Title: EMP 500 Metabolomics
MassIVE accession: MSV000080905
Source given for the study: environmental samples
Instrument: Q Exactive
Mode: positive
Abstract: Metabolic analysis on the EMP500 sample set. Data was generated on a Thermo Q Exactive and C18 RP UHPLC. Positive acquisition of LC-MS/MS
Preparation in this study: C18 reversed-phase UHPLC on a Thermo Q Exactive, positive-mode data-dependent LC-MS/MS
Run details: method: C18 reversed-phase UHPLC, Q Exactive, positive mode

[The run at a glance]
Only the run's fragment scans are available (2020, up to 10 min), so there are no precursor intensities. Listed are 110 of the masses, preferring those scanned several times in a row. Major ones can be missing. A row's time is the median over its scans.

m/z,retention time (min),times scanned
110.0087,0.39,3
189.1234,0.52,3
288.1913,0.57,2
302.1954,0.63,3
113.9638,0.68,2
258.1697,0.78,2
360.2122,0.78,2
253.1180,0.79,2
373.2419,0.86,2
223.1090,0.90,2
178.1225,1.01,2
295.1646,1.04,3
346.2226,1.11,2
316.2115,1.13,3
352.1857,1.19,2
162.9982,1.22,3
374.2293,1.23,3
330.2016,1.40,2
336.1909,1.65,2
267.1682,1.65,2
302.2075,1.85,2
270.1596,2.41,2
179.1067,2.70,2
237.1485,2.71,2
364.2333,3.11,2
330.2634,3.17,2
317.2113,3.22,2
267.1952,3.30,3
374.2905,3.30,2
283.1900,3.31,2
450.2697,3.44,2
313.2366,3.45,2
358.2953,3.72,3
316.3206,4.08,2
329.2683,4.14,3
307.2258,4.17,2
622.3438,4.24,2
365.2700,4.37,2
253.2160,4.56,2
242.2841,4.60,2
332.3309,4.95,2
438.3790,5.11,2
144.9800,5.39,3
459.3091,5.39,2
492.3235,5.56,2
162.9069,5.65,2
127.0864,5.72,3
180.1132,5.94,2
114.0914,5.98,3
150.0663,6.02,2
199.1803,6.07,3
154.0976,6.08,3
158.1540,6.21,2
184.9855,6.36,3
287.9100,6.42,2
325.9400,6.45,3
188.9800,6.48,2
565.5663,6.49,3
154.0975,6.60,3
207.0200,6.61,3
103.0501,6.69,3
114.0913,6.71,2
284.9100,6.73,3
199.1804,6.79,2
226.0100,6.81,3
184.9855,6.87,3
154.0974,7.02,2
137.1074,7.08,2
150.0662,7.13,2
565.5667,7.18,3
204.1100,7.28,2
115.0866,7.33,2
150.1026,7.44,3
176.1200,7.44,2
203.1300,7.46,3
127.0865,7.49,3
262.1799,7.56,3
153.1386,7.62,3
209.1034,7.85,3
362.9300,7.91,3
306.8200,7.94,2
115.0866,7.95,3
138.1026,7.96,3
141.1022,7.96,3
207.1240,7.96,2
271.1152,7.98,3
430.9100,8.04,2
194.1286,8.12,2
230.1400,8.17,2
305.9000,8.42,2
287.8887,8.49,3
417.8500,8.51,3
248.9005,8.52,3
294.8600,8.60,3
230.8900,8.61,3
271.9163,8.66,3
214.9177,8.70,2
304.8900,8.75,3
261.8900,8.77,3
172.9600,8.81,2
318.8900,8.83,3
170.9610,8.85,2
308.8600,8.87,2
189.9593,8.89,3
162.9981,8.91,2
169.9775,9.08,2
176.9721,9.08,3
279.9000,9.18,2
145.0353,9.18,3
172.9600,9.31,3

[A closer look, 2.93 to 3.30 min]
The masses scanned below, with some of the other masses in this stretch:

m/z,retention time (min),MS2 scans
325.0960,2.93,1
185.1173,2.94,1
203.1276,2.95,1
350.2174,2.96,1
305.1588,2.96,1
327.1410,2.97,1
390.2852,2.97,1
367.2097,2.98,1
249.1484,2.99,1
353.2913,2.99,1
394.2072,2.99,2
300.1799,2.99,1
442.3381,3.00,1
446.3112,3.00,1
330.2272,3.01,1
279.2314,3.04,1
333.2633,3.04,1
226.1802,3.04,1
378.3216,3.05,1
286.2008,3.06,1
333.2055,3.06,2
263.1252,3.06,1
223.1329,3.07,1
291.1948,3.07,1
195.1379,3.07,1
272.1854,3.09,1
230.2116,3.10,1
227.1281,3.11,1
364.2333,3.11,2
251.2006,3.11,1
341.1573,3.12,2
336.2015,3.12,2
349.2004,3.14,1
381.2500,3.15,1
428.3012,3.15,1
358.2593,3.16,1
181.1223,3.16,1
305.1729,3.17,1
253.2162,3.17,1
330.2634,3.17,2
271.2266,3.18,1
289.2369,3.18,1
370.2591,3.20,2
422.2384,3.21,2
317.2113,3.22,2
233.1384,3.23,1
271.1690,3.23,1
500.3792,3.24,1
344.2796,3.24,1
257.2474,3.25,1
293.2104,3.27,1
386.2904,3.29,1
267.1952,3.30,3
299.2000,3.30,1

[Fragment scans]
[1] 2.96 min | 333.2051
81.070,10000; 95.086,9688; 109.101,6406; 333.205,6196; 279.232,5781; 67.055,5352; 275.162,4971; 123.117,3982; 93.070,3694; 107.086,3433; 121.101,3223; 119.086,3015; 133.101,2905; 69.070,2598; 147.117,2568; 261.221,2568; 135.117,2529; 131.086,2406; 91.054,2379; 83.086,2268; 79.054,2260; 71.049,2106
C18H30NaO4+; most likely C18H30O4 as [M+Na]+. No structure assigned. Confidence 0.76.
Fragment ions:
333.205 C18H30NaO4+ precursor
275.162 C15H24NaO3+ loss of C3H6O
147.117 C11H15+ loss of C7H15NaO4
135.117 C10H15+ loss of C8H15NaO4
133.101 C10H13+
131.086 C10H11+
123.117 C9H15+
121.101 C9H13+
119.086 C9H11+
109.101 C8H13+
107.086 C8H11+
95.086 C7H11+
93.070 C7H9+
91.054 C7H7+
83.086 C6H11+
81.070 C6H9+
79.054 C6H7+
71.049 C4H7O+
69.070 C5H9+
67.055 C5H7+

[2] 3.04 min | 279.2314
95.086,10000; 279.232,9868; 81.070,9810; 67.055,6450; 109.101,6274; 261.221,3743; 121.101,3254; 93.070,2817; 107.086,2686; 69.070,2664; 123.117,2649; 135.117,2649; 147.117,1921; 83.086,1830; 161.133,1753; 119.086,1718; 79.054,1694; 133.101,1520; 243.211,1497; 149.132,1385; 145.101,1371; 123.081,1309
Composition C18H31O2+; not identified further. Confidence 1.00.
Fragment ions:
279.232 C18H31O2+ precursor
261.221 C18H29O+ loss of H2O
243.211 C18H27+ loss of 2 H2O
161.133 C12H17+ loss of C6H14O2
149.132 C11H17+ loss of C7H14O2
147.117 C11H15+ loss of C7H16O2
145.101 C11H13+
135.117 C10H15+ loss of C8H16O2
133.101 C10H13+ loss of C8H18O2
123.117 C9H15+ loss of C9H16O2
123.081 C8H11O+ loss of C10H20O
121.101 C9H13+ loss of C9H18O2
119.086 C9H11+ loss of C9H20O2
109.101 C8H13+ loss of C10H18O2
107.086 C8H11+ loss of C10H20O2
95.086 C7H11+ loss of C11H20O2
93.070 C7H9+ loss of C11H22O2
83.086 C6H11+ loss of C12H20O2
81.070 C6H9+ loss of C12H22O2
79.054 C6H7+
69.070 C5H9+
67.055 C5H7+

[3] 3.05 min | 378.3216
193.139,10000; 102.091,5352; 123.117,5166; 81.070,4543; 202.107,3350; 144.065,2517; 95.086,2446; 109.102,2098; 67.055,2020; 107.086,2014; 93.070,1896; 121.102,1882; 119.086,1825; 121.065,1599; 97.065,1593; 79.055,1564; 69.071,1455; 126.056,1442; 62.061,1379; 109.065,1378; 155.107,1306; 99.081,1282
Ion formula probably C20H44NO5+. This scan alone may not settle the call. Confidence 0.75.
Fragment ions:
155.107 C9H15O2+
123.117 C9H15+
121.102 C9H13+
121.065 C8H9O+
119.086 C9H11+
109.102 C8H13+
109.065 C7H9O+
107.086 C8H11+
99.081 C6H11O+
97.065 C6H9O+
95.086 C7H11+
93.070 C7H9+
81.070 C6H9+
79.055 C6H7+
69.071 C5H9+
67.055 C5H7+

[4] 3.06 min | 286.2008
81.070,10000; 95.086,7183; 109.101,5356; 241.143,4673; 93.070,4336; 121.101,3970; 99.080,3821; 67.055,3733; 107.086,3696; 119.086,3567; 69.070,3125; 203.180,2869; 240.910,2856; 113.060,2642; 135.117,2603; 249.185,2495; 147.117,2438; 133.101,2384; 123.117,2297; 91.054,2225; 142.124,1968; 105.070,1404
Ion formula probably C15H28NO4+. This scan alone may not settle the call. Confidence 0.84.
Fragment ions:
241.143 C13H21O4+ loss of C2H7N
147.117 C11H15+
142.124 C8H16NO+ loss of C7H12O3
135.117 C10H15+ loss of C5H13NO4
133.101 C10H13+
123.117 C9H15+ loss of C6H13NO4
121.101 C9H13+ loss of C6H15NO4
119.086 C9H11+
113.060 C6H9O2+ loss of C9H19NO2
109.101 C8H13+ loss of C7H15NO4
107.086 C8H11+ loss of C7H17NO4
105.070 C8H9+
99.080 C6H11O+ loss of C9H17NO3
95.086 C7H11+ loss of C8H17NO4
93.070 C7H9+ loss of C8H19NO4
91.054 C7H7+
81.070 C6H9+
69.070 C5H9+
67.055 C5H7+

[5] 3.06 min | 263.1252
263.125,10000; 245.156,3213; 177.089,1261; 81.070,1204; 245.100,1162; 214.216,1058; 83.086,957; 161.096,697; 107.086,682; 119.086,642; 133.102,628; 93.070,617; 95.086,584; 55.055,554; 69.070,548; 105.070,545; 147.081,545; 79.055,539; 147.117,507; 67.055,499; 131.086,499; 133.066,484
Ion formula probably C13H20NaO4+. This scan alone may not settle the call. Confidence 0.81.
Fragment ions:
263.125 C13H20NaO4+ precursor
177.089 C9H14NaO2+ loss of C4H6O2
161.096 C11H13O+
147.117 C11H15+ loss of C2H5NaO4
147.081 C10H11O+
133.102 C10H13+ loss of C3H7NaO4
133.066 C9H9O+
131.086 C10H11+
119.086 C9H11+ loss of C4H9NaO4
107.086 C8H11+ loss of C5H9NaO4
105.070 C8H9+ loss of C5H11NaO4
95.086 C7H11+ loss of C6H9NaO4
93.070 C7H9+ loss of C6H11NaO4
83.086 C6H11+ loss of C7H9NaO4
81.070 C6H9+ loss of C7H11NaO4
79.055 C6H7+ loss of C7H13NaO4
69.070 C5H9+ loss of C8H11NaO4
67.055 C5H7+ loss of C8H13NaO4
55.055 C4H7+

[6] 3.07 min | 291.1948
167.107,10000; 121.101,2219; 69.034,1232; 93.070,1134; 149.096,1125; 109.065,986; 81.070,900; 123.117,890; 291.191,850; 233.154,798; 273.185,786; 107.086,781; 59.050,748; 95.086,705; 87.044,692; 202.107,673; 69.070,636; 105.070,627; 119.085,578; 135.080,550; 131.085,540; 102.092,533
Composition C18H27O3+; not identified further. Confidence 1.00.
Fragment ions:
273.185 C18H25O2+ loss of H2O
233.154 C15H21O2+ loss of C3H6O
167.107 C10H15O2+ loss of C8H12O
149.096 C10H13O+ loss of C8H14O2
135.080 C9H11O+ loss of C9H16O2
131.085 C10H11+ loss of C8H16O3
123.117 C9H15+ loss of C9H12O3
121.101 C9H13+ loss of C9H14O3
119.085 C9H11+ loss of C9H16O3
109.065 C7H9O+ loss of C11H18O2
107.086 C8H11+ loss of C10H16O3
105.070 C8H9+ loss of C10H18O3
95.086 C7H11+ loss of C11H16O3
93.070 C7H9+ loss of C11H18O3
87.044 C4H7O2+
81.070 C6H9+
69.070 C5H9+
69.034 C4H5O+
59.050 C3H7O+

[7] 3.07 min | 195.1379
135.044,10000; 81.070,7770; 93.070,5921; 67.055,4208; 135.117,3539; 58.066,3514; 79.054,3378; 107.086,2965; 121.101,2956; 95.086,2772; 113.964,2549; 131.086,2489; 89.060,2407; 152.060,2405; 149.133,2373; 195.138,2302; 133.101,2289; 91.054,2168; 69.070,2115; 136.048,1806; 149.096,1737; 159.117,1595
Composition C12H19O2+; not identified further. Confidence 1.00.
Fragment ions:
195.138 C12H19O2+ precursor
159.117 C12H15+ loss of 2 H2O
149.133 C11H17+ loss of CH2O2
149.096 C10H13O+ loss of C2H6O
135.117 C10H15+ loss of C2H4O2
133.101 C10H13+ loss of C2H6O2
131.086 C10H11+
121.101 C9H13+ loss of C3H6O2
107.086 C8H11+ loss of C4H8O2
95.086 C7H11+ loss of C5H8O2
93.070 C7H9+ loss of C5H10O2
91.054 C7H7+ loss of C5H12O2
81.070 C6H9+ loss of C6H10O2
79.054 C6H7+ loss of C6H12O2
69.070 C5H9+ loss of C7H10O2
67.055 C5H7+ loss of C7H12O2

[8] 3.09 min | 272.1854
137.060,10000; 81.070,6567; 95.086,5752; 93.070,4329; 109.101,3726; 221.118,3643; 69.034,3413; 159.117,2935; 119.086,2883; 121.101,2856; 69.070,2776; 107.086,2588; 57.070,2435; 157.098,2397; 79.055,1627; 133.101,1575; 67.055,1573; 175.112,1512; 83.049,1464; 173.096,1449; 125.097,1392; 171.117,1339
Ion formula probably C14H26NO4+. Confidence 0.80.
Fragment ions:
175.112 C12H15O+
173.096 C12H13O+
171.117 C13H15+
159.117 C12H15+
137.060 C8H9O2+
133.101 C10H13+
125.097 C8H13O+ loss of C6H13NO3
121.101 C9H13+ loss of C5H13NO4
119.086 C9H11+
109.101 C8H13+ loss of C6H13NO4
107.086 C8H11+ loss of C6H15NO4
95.086 C7H11+ loss of C7H15NO4
93.070 C7H9+ loss of C7H17NO4
83.049 C5H7O+ loss of C9H19NO3
81.070 C6H9+ loss of C8H17NO4
79.055 C6H7+ loss of C8H19NO4
69.070 C5H9+
69.034 C4H5O+
67.055 C5H7+
57.070 C4H9+

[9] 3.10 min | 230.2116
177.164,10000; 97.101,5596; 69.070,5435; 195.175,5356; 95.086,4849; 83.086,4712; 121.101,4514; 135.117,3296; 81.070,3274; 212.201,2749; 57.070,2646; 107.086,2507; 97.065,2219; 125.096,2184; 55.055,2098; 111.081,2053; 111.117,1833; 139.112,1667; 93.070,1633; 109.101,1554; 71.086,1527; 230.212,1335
Composition C13H28NO2+; not identified further. Confidence 0.99.
Fragment ions:
230.212 C13H28NO2+ precursor
212.201 C13H26NO+ loss of H2O
195.175 C13H23O+ loss of H2O + NH3
177.164 C13H21+ loss of 2 H2O + NH3
135.117 C10H15+
125.096 C8H13O+
121.101 C9H13+
111.117 C8H15+ loss of C5H13NO2
111.081 C7H11O+
109.101 C8H13+
107.086 C8H11+
97.101 C7H13+ loss of C6H15NO2
97.065 C6H9O+
95.086 C7H11+
93.070 C7H9+
83.086 C6H11+ loss of C7H17NO2
81.070 C6H9+
71.086 C5H11+ loss of C8H17NO2
69.070 C5H9+ loss of C8H19NO2
57.070 C4H9+ loss of C9H19NO2
55.055 C4H7+ loss of C9H21NO2

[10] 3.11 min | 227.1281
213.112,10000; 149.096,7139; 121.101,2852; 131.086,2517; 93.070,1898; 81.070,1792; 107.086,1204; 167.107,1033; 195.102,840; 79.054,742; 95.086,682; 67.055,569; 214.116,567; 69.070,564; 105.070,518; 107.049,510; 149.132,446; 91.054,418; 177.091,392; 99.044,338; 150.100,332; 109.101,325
C12H19O4+; most likely C12H18O4 as [M+H]+. No structure assigned. Confidence 0.97.
Fragment ions:
213.112 C11H17O4+ loss of CH2
195.102 C11H15O3+ loss of CH4O
167.107 C10H15O2+ loss of C2H4O2
149.132 C11H17+ loss of CH2O4
149.096 C10H13O+ loss of C2H6O3
131.086 C10H11+
121.101 C9H13+ loss of C3H6O4
107.086 C8H11+ loss of C4H8O4
107.049 C7H7O+ loss of C5H12O3
105.070 C8H9+ loss of C4H10O4
95.086 C7H11+ loss of C5H8O4
93.070 C7H9+ loss of C5H10O4
91.054 C7H7+ loss of C5H12O4
81.070 C6H9+ loss of C6H10O4
79.054 C6H7+ loss of C6H12O4
69.070 C5H9+ loss of C7H10O4
67.055 C5H7+ loss of C7H12O4

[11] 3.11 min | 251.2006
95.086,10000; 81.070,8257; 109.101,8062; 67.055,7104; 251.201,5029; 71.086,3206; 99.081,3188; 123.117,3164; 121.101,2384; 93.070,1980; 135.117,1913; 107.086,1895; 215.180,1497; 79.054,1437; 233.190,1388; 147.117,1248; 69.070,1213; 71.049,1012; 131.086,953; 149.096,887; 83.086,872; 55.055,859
Composition C16H27O2+; not identified further. Confidence 1.00.
Fragment ions:
251.201 C16H27O2+ precursor
233.190 C16H25O+ loss of H2O
215.180 C16H23+ loss of 2 H2O
149.096 C10H13O+ loss of C6H14O
147.117 C11H15+ loss of C5H12O2
135.117 C10H15+ loss of C6H12O2
131.086 C10H11+
123.117 C9H15+ loss of C7H12O2
121.101 C9H13+ loss of C7H14O2
109.101 C8H13+ loss of C8H14O2
107.086 C8H11+ loss of C8H16O2
99.081 C6H11O+ loss of C10H16O
95.086 C7H11+ loss of C9H16O2
93.070 C7H9+ loss of C9H18O2
83.086 C6H11+ loss of C10H16O2
81.070 C6H9+ loss of C10H18O2
79.054 C6H7+ loss of C10H20O2
71.086 C5H11+ loss of C11H16O2
71.049 C4H7O+ loss of C12H20O
69.070 C5H9+ loss of C11H18O2
67.055 C5H7+ loss of C11H20O2
55.055 C4H7+ loss of C12H20O2

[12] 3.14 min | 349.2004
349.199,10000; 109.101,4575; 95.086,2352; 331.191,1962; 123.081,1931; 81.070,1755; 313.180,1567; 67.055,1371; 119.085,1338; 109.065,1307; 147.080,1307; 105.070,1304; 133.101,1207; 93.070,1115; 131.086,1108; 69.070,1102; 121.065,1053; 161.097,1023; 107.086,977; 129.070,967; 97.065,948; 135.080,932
Composition C20H29O5+; not identified further. Confidence 0.98.
Fragment ions:
349.199 C20H29O5+ precursor
331.191 C20H27O4+ loss of H2O
313.180 C20H25O3+ loss of 2 H2O
161.097 C11H13O+ loss of C9H16O4
147.080 C10H11O+
135.080 C9H11O+
133.101 C10H13+
131.086 C10H11+
129.070 C10H9+
123.081 C8H11O+
121.065 C8H9O+
119.085 C9H11+
109.101 C8H13+
109.065 C7H9O+
107.086 C8H11+
105.070 C8H9+
97.065 C6H9O+
95.086 C7H11+
93.070 C7H9+
81.070 C6H9+
69.070 C5H9+
67.055 C5H7+

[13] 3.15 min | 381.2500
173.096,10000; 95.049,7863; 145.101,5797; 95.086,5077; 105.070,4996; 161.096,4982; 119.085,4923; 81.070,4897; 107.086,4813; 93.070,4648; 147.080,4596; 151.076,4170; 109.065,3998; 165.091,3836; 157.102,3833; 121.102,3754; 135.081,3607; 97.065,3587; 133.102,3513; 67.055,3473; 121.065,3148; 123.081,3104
Low-mass fragments fit 157.102 C12H13+, 145.101 C11H13+, 133.102 C10H13+, 123.081 C8H11O+, 121.102 C9H13+, 119.085 C9H11+, 107.086 C8H11+, 105.070 C8H9+, 95.086 C7H11+, 93.070 C7H9+, 81.070 C6H9+, 67.055 C5H7+. Ranked ion formulas (unconfirmed): C18H37O8+, score 0.38. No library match.

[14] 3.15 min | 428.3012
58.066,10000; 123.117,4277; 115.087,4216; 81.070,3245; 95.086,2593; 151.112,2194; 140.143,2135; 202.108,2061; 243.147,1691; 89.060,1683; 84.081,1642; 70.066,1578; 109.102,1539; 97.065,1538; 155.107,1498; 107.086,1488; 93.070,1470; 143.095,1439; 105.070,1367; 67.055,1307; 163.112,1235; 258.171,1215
Composition C23H42NO6+; not identified further. This scan alone may not settle the call. Confidence 0.94.
Fragment ions:
258.171 C13H24NO4+ loss of C10H18O2
202.108 C9H16NO4+
163.112 C11H15O+
155.107 C9H15O2+
151.112 C10H15O+
123.117 C9H15+
109.102 C8H13+
107.086 C8H11+
105.070 C8H9+
97.065 C6H9O+
95.086 C7H11+
93.070 C7H9+
81.070 C6H9+
67.055 C5H7+

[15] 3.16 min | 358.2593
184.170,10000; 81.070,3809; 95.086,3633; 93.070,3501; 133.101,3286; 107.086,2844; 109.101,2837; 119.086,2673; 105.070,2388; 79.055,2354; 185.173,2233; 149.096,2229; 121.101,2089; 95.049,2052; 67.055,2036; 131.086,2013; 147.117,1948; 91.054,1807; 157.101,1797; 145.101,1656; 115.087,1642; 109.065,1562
Composition C19H36NO5+; not identified further. Confidence 1.00.
Fragment ions:
184.170 C11H22NO+ loss of C8H14O4
157.101 C12H13+
149.096 C10H13O+
147.117 C11H15+
145.101 C11H13+
133.101 C10H13+
131.086 C10H11+
121.101 C9H13+
119.086 C9H11+
109.101 C8H13+
109.065 C7H9O+
107.086 C8H11+
105.070 C8H9+
95.086 C7H11+
95.049 C6H7O+
93.070 C7H9+
91.054 C7H7+
81.070 C6H9+
79.055 C6H7+
67.055 C5H7+

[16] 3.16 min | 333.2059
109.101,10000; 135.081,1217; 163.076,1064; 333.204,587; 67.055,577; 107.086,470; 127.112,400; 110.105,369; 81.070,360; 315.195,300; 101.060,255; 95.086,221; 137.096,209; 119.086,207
Composition C20H29O4+; not identified further. Confidence 1.00.
Fragment ions:
333.204 C20H29O4+ precursor
163.076 C10H11O2+ loss of C10H18O2
135.081 C9H11O+ loss of C11H18O3
127.112 C8H15O+
109.101 C8H13+
107.086 C8H11+
67.055 C5H7+

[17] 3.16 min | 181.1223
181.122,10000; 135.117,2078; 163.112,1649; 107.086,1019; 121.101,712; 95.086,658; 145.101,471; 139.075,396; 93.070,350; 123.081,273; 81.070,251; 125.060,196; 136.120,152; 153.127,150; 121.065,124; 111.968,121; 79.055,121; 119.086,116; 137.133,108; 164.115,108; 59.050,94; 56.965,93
[M+H]+ of Dihydroactinidiolide (C11H16O2); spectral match. CC1(C)CCCC2(C)OC(=O)C=C12.
Fragment ions:
181.122 C11H17O2+ precursor
163.112 C11H15O+ loss of H2O
153.127 C10H17O+ loss of CO
145.101 C11H13+ loss of 2 H2O
139.075 C8H11O2+ loss of C3H6
137.133 C10H17+ loss of CO2
135.117 C10H15+ loss of CH2O2
125.060 C7H9O2+ loss of C4H8
123.081 C8H11O+ loss of C3H6O
121.101 C9H13+ loss of C2H4O2
121.065 C8H9O+ loss of C3H8O
119.086 C9H11+ loss of C2H6O2
107.086 C8H11+ loss of C3H6O2
95.086 C7H11+ loss of C4H6O2
93.070 C7H9+ loss of C4H8O2
81.070 C6H9+ loss of C5H8O2
79.055 C6H7+ loss of C5H10O2
59.050 C3H7O+ loss of C8H10O

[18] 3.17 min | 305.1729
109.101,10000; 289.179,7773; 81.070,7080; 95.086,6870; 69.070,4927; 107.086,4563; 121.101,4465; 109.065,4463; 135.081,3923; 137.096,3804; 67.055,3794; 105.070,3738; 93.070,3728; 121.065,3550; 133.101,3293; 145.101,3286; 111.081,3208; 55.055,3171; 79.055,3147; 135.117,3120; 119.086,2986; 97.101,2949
Composition C16H26NaO4+; not identified further. This ion alone may not settle the call. Confidence 0.97.
Fragment ions:
145.101 C11H13+
137.096 C9H13O+ loss of C7H13NaO3
135.117 C10H15+ loss of C6H11NaO4
135.081 C9H11O+ loss of C7H15NaO3
133.101 C10H13+ loss of C6H13NaO4
121.101 C9H13+ loss of C7H13NaO4
121.065 C8H9O+ loss of C8H17NaO3
119.086 C9H11+ loss of C7H15NaO4
111.081 C7H11O+ loss of C9H15NaO3
109.101 C8H13+ loss of C8H13NaO4
109.065 C7H9O+ loss of C9H17NaO3
107.086 C8H11+ loss of C8H15NaO4
105.070 C8H9+
97.101 C7H13+
95.086 C7H11+
93.070 C7H9+
81.070 C6H9+
79.055 C6H7+
69.070 C5H9+
67.055 C5H7+
55.055 C4H7+

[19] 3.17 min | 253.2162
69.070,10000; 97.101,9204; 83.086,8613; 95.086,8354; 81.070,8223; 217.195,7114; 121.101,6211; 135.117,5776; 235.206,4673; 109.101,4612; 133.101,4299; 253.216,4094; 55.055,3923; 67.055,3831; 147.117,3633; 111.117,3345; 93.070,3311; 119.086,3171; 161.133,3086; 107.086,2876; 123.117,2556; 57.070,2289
Composition C16H29O2+; not identified further. Confidence 1.00.
Fragment ions:
253.216 C16H29O2+ precursor
235.206 C16H27O+ loss of H2O
217.195 C16H25+ loss of 2 H2O
135.117 C10H15+ loss of C6H14O2
133.101 C10H13+
123.117 C9H15+ loss of C7H14O2
121.101 C9H13+ loss of C7H16O2
119.086 C9H11+
111.117 C8H15+ loss of C8H14O2
109.101 C8H13+ loss of C8H16O2
107.086 C8H11+ loss of C8H18O2
97.101 C7H13+ loss of C9H16O2
95.086 C7H11+ loss of C9H18O2
93.070 C7H9+ loss of C9H20O2
83.086 C6H11+ loss of C10H18O2
81.070 C6H9+ loss of C10H20O2
69.070 C5H9+ loss of C11H20O2
67.055 C5H7+ loss of C11H22O2
57.070 C4H9+ loss of C12H20O2
55.055 C4H7+ loss of C12H22O2

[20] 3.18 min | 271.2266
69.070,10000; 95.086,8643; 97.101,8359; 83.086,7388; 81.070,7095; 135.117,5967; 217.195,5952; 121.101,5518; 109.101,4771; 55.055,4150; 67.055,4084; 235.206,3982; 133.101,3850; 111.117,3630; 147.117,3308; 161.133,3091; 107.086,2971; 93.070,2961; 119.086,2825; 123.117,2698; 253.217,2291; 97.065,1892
Level 3: related to FA 16:1, with +O (+15.9949 Da). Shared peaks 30, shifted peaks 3. Formula C16H30O3, [M+H]+. Probably an extra oxygen (hydroxylated or oxidized form); the site is not known. The formula is firmer than the structure.
Fragment ions:
253.217 C16H29O2+ loss of H2O
235.206 C16H27O+ loss of 2 H2O
135.117 C10H15+
123.117 C9H15+ loss of C7H16O3
121.101 C9H13+
111.117 C8H15+ loss of C8H16O3
109.101 C8H13+ loss of C8H18O3
107.086 C8H11+
97.101 C7H13+ loss of C9H18O3
97.065 C6H9O+ loss of C10H22O2
95.086 C7H11+ loss of C9H20O3
93.070 C7H9+
83.086 C6H11+ loss of C10H20O3
81.070 C6H9+ loss of C10H22O3
69.070 C5H9+
67.055 C5H7+
55.055 C4H7+

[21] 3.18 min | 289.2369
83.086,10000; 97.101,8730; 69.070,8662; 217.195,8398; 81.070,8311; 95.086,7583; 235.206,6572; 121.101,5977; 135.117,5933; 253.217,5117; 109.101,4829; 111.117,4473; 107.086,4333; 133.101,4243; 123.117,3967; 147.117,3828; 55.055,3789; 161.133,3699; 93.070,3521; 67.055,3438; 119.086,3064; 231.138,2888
C16H33O4+; most likely C16H32O4 as [M+H]+. No structure assigned. Confidence 1.00.
Fragment ions:
253.217 C16H29O2+ loss of 2 H2O
235.206 C16H27O+ loss of 3 H2O
217.195 C16H25+
147.117 C11H15+
135.117 C10H15+
133.101 C10H13+
123.117 C9H15+
121.101 C9H13+
119.086 C9H11+
111.117 C8H15+ loss of C8H18O4
109.101 C8H13+
107.086 C8H11+
97.101 C7H13+ loss of C9H20O4
95.086 C7H11+
93.070 C7H9+
83.086 C6H11+
81.070 C6H9+
69.070 C5H9+
67.055 C5H7+
55.055 C4H7+
Ranked candidates for C16H32O4 [M+H]+:
10,16-dihydroxyhexadecanoic acid, O=C(O)CCCCCCCCC(O)CCCCCCO (13%)
9,16-dihydroxy-palmitic acid, O=C(O)CCCCCCCC(O)CCCCCCCO (5%)
11,16-dihydroxyhexadecanoic acid, O=C(O)CCCCCCCCCC(O)CCCCCO (3%)
something else (79%)

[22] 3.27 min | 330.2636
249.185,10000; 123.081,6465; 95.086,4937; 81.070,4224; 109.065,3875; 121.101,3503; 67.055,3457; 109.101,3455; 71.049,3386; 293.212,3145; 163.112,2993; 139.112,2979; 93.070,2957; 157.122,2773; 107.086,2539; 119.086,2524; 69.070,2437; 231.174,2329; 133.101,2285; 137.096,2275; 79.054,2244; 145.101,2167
Ion formula probably C18H36NO4+. Confidence 0.86.
Fragment ions:
249.185 C16H25O2+
231.174 C16H23O+
163.112 C11H15O+
157.122 C9H17O2+ loss of C9H19NO2
145.101 C11H13+
139.112 C9H15O+ loss of C9H21NO3
137.096 C9H13O+
133.101 C10H13+
123.081 C8H11O+
121.101 C9H13+
119.086 C9H11+
109.101 C8H13+
109.065 C7H9O+
107.086 C8H11+
95.086 C7H11+
93.070 C7H9+
81.070 C6H9+
79.054 C6H7+
71.049 C4H7O+
69.070 C5H9+
67.055 C5H7+

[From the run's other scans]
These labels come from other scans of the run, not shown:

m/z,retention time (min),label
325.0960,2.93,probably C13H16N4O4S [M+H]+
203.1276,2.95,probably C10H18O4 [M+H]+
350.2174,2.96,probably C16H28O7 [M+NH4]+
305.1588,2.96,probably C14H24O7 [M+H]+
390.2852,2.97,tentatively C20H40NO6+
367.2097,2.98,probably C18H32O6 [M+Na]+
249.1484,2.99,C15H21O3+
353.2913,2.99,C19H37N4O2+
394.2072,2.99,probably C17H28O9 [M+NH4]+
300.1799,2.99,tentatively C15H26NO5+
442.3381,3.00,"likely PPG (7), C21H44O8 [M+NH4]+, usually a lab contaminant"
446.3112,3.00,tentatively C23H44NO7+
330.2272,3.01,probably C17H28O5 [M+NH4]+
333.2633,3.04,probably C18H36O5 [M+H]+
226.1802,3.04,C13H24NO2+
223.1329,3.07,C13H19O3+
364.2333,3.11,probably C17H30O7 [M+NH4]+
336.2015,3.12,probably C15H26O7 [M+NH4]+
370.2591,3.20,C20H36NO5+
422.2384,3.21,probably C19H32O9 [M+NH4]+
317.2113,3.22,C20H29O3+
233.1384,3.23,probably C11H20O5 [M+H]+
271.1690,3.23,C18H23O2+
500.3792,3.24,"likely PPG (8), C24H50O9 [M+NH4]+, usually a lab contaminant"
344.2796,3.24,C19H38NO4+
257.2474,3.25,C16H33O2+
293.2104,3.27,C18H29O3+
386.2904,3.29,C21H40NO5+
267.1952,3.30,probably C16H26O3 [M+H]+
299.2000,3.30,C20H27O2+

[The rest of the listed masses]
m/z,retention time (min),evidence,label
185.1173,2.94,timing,probably [M+H-H2O]+ of the molecule that gives 203.1276 (C10H18O4)
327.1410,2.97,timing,probably [M+Na]+ of the molecule that gives 305.1588 (C14H24O7)
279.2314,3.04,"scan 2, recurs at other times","C18H31O2+ (perhaps background, or a peak's tail)"
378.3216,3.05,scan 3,tentatively C20H44NO5+
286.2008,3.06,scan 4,tentatively C15H28NO4+
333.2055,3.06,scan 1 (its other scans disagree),probably C18H30O4 [M+Na]+
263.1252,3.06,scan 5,tentatively C13H20NaO4+
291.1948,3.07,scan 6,C18H27O3+
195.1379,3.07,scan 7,C12H19O2+
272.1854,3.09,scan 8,tentatively C14H26NO4+
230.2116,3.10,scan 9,C13H28NO2+
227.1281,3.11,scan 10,probably C12H18O4 [M+H]+
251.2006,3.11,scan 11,C16H27O2+
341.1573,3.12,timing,probably [M+Na]+ of the molecule that gives 336.2015 (C15H26O7)
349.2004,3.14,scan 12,C20H29O5+
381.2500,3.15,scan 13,unknown
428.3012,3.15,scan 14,probably C23H42NO6+
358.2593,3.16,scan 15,C19H36NO5+
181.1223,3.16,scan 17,"putatively Dihydroactinidiolide, C11H16O2 [M+H]+"
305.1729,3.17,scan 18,probably C16H26NaO4+
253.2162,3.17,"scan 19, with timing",probably [M+H-2H2O]+ of the molecule that gives 289.2369 (C16H32O4)
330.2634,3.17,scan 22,tentatively C18H36NO4+
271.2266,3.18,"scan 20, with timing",probably [M+H-H2O]+ of the molecule that gives 289.2369 (C16H32O4)
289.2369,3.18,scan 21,probably C16H32O4 [M+H]+

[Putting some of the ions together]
- At 2.95 min, 2 masses probably come from one molecule, C10H18O4: 203.1276 [M+H]+ and 185.1173 [M+H-H2O]+.
- At 2.96 min, 2 masses probably come from one molecule, C14H24O7: 305.1588 [M+H]+ and 327.1410 [M+Na]+.
- At 3.12 min, 2 masses probably come from one molecule, C15H26O7: 336.2015 [M+NH4]+ and 341.1573 [M+Na]+.
- At 3.18 min, 3 masses probably come from one molecule, C16H32O4: 289.2369 [M+H]+, 271.2266 [M+H-H2O]+ and 253.2162 [M+H-2H2O]+.